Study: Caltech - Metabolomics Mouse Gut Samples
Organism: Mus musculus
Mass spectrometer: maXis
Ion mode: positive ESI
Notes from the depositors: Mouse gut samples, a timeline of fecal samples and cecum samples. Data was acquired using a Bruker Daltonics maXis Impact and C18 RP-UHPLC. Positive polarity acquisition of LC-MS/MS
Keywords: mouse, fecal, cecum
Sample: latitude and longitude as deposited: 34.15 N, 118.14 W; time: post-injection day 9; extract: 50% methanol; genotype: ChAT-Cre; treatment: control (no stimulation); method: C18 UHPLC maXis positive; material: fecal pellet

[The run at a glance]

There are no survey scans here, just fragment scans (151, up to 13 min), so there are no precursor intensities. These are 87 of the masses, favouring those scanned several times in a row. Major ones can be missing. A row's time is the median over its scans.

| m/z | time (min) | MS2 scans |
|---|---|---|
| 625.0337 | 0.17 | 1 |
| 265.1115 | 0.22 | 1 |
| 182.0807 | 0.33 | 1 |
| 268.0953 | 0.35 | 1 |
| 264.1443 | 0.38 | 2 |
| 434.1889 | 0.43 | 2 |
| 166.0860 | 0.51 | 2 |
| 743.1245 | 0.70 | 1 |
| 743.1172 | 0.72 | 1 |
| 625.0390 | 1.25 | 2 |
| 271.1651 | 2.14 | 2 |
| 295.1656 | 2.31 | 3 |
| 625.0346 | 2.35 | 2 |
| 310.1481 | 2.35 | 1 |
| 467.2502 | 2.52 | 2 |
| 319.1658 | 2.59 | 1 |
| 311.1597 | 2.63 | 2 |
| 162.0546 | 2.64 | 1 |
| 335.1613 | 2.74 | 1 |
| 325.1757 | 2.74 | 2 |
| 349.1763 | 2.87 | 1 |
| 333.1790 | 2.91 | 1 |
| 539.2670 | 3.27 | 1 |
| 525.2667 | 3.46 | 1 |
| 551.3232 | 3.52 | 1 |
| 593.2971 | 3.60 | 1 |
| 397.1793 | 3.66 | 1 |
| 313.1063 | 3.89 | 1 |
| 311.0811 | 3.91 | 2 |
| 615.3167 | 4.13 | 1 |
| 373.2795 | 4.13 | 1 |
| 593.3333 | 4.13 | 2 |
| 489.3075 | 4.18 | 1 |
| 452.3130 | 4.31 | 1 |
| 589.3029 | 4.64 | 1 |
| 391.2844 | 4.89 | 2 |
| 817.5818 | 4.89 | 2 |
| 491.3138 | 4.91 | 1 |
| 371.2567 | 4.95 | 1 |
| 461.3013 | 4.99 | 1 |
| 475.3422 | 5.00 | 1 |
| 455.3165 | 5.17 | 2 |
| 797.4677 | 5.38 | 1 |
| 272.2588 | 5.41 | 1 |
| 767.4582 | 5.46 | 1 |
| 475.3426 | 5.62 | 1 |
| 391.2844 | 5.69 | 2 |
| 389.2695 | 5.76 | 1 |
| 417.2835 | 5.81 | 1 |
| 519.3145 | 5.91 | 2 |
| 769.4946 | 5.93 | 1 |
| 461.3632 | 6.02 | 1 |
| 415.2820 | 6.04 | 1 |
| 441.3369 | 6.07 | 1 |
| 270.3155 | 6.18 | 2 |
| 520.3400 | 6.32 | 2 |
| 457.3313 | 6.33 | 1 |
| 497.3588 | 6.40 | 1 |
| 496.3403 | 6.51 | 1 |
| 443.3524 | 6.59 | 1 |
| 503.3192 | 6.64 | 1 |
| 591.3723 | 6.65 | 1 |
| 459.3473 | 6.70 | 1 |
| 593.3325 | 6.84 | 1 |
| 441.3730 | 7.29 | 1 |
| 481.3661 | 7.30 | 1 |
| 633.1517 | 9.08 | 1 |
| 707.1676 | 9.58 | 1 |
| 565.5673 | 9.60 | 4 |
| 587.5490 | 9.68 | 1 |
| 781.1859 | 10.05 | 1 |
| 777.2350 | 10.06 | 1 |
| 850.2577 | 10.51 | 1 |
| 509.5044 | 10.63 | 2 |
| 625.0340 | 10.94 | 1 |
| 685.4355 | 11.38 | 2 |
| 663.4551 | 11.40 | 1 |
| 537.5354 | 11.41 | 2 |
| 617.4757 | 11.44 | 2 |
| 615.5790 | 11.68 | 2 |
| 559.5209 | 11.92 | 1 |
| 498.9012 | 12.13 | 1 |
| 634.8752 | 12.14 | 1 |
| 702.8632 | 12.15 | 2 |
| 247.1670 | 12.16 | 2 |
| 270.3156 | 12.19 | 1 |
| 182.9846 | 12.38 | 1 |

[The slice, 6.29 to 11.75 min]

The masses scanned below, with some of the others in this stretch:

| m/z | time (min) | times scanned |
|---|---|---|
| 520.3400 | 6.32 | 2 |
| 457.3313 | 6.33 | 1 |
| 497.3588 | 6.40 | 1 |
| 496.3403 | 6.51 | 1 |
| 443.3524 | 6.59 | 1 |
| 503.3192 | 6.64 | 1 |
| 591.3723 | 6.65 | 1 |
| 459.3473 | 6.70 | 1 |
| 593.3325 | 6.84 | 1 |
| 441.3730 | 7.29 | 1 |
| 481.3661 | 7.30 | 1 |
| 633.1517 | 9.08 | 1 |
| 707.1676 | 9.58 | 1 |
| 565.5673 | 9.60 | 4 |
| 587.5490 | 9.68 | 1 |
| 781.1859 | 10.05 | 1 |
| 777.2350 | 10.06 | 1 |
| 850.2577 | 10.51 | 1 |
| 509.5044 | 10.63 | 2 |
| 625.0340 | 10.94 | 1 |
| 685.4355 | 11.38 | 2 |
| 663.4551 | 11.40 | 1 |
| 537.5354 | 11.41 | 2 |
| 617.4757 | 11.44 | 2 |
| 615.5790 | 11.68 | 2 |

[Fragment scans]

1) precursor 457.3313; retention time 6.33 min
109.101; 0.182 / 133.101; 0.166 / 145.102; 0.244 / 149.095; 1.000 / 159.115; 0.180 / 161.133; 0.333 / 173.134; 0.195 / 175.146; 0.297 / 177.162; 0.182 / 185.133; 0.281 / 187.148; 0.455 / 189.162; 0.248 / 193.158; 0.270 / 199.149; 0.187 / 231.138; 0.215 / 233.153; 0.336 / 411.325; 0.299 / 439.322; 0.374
Neutral losses: CH2O2 to 411.325. Assigned product ions: 411.325 C28H43O2+, 233.153 C15H21O2+, 193.158 C13H21O+, 187.148 C14H19+, 185.133 C14H17+, 149.095 C10H13O+. C29H45O4+; most likely C29H44O4 as [M+H]+. No structure assigned. (p = 0.84).
Ranked candidates for C29H44O4 [M+H]+: 30-Norhederagenin, C=C1CCC2(C(=O)O)CCC3(C)C(=CCC4C5(C)CCC(O)C(C)(CO)C5CCC43C)C2C1, p=11%; CC(C)=CCCC1=C2C(CC3(C)C2CC(O)C2C4(C)CCC(O)C(C)C4CCC23C)OC1=O, p=4%; not listed, p=85%

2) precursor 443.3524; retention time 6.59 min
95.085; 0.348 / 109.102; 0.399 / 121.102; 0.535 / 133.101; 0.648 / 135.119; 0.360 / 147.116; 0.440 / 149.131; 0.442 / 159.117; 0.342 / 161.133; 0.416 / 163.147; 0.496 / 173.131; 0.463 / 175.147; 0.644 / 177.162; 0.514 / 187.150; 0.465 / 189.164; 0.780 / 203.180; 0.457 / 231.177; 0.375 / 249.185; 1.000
Ion formula probably C29H47O3+. A better scan would help confirm this.

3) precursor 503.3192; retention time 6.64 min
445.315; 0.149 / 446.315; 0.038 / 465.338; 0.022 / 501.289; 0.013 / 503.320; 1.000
Ion formula probably C24H48NaO9+. A better scan would help confirm this. (p = 0.72).
Ranked candidates for C24H48O9 [M+Na]+: CCCCCCCCCCOCCOCCOCCOCCOCCOCCOCC(=O)O, p=29%; not listed, p=71%

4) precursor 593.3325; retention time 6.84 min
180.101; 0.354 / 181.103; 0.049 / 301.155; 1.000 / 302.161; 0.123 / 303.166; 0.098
Fragments: 301.155 C17H21N2O3+, 180.101 C10H14NO2+. Composition C33H45N4O6+; not identified further. (p = 1.00) Likely class: Tetrapyrroles and derivatives.

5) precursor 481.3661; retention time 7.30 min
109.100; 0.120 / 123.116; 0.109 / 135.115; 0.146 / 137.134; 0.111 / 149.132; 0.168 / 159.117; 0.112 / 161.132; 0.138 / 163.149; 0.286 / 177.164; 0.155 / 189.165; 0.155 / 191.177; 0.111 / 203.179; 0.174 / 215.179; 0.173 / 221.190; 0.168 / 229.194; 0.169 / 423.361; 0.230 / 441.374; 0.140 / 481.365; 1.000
C30H50NaO3+; most likely C30H50O3 as [M+Na]+. No structure assigned. (p = 0.83)

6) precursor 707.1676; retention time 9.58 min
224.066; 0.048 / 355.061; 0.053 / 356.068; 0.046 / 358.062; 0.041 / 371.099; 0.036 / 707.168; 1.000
Likely siloxane background ion. A better scan would help confirm this. (p = 0.93)

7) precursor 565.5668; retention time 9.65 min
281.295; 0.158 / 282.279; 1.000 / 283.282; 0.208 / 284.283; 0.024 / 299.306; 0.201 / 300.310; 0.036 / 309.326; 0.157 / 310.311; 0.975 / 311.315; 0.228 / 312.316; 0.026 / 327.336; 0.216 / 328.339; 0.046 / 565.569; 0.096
[M+H]+ of C36H72N2O2; probably N-[2-(hexadecanoylamino)ethyl]octadecanamide, CCCCCCCCCCCCCCCCCC(=O)NCCNC(=O)CCCCCCCCCCCCCCC or a near isomer. (p = 0.73) Likely class: Fatty Acyls.

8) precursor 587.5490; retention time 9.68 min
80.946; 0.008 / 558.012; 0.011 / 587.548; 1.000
Appears at about the same time as scan 7, and the two masses fit one molecule, C36H72N2O2, as [M+H]+ there and [M+Na]+ here. That would make the ion C36H72N2NaO2+.

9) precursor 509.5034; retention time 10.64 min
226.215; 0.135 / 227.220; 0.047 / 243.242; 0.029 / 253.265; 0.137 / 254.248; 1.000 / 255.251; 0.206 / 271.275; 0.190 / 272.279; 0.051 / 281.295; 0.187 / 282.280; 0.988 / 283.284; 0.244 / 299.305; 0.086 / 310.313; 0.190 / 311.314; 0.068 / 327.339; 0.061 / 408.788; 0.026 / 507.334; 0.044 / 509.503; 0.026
Composition C32H65N2O2+; not identified further.

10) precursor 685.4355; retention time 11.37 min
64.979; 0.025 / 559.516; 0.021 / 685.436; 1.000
[M+Na]+ of C42H63O4P, probably Tris(2,4-di-tert-butylphenyl)phosphate, CC(C)(C)c1ccc(OP(=O)(Oc2ccc(C(C)(C)C)cc2C(C)(C)C)Oc2ccc(C(C)(C)C)cc2C(C)(C)C)c(C(C)(C)C)c1. (p = 0.78) Likely class: Organic phosphoric acids and derivatives. This ion alone may not settle the call.

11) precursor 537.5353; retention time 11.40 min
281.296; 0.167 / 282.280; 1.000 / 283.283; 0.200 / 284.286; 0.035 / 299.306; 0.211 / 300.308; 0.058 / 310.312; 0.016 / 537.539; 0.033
Tentatively N-[2-(hexadecanoylamino)ethyl]hexadecanamide, CCCCCCCCCCCCCCCC(=O)NCCNC(=O)CCCCCCCCCCCCCCC or a related isomer (C34H68N2O2, [M+H]+). (p = 0.68) Likely class: Fatty Acyls.

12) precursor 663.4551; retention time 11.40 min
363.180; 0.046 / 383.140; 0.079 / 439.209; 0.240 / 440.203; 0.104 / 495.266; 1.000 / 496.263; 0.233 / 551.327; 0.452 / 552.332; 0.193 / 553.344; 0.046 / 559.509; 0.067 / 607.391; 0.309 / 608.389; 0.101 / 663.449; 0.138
Elutes with scan 10, and the two masses fit one molecule, C42H63O4P, as [M+Na]+ there and [M+H]+ here. Neutral formula C42H63O4P ([M+H]+); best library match Tris(2,4-di-tert-butylphenyl)phosphate, SMILES CC(C)(C)c1ccc(OP(=O)(Oc2ccc(C(C)(C)C)cc2C(C)(C)C)Oc2ccc(C(C)(C)C)cc2C(C)(C)C)c(C(C)(C)C)c1. Class: Organic phosphoric acids and derivatives.

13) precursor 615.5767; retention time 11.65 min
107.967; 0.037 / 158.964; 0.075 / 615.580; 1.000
Likely inorganic or metal-containing ion. (p = 0.80)

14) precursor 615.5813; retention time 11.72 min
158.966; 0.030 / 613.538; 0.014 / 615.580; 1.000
Likely inorganic or metal-containing ion. A better scan would help confirm this. (p = 0.78)

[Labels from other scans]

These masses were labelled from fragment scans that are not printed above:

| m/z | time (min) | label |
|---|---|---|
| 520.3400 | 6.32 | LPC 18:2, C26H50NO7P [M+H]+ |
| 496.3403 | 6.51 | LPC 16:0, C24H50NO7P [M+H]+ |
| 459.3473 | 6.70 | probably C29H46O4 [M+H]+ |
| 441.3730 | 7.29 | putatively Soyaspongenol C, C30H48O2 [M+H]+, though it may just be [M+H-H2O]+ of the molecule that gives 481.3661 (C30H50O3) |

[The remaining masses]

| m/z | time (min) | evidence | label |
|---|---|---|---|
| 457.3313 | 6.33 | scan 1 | probably C29H44O4 [M+H]+ |
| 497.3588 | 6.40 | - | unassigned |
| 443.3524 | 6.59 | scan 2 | tentatively C29H47O3+ |
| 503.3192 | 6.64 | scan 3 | tentatively C24H48NaO9+ |
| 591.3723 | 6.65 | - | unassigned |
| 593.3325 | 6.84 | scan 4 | C33H45N4O6+ |
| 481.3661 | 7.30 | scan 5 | probably C30H50O3 [M+Na]+ |
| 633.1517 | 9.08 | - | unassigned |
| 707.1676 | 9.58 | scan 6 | probably a siloxane background ion |
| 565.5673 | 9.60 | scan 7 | likely N-[2-(hexadecanoylamino)ethyl]octadecanamide or an isomer, C36H72N2O2 [M+H]+, usually a lab contaminant |
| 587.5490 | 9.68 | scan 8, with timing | probably [M+Na]+ of the molecule that gives 565.5673 (likely N-[2-(hexadecanoylamino)ethyl]octadecanamide or an isomer), usually a lab contaminant |
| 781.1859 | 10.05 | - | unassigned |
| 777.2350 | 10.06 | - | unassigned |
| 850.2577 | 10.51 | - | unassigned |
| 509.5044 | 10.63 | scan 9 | probably C32H65N2O2+ |
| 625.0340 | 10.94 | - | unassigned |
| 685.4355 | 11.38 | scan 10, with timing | probably [M+Na]+ of the molecule that gives 663.4551 (putatively Tris(2,4-di-tert-butylphenyl)phosphate), usually a lab contaminant |
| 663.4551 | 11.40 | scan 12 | putatively Tris(2,4-di-tert-butylphenyl)phosphate, C42H63O4P [M+H]+, usually a lab contaminant |
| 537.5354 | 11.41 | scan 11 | tentatively N-[2-(hexadecanoylamino)ethyl]hexadecanamide or an isomer, C34H68N2O2 [M+H]+, usually a lab contaminant |
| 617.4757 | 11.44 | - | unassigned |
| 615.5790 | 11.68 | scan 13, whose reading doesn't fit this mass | unassigned |

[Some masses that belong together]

- At 9.60 min, 2 masses probably come from one molecule, likely N-[2-(hexadecanoylamino)ethyl]octadecanamide or an isomer (C36H72N2O2), usually a lab contaminant: 565.5673 [M+H]+ and 587.5490 [M+Na]+.
- At 11.40 min, 2 masses probably come from one molecule, putatively Tris(2,4-di-tert-butylphenyl)phosphate (C42H63O4P), usually a lab contaminant: 663.4551 [M+H]+ and 685.4355 [M+Na]+.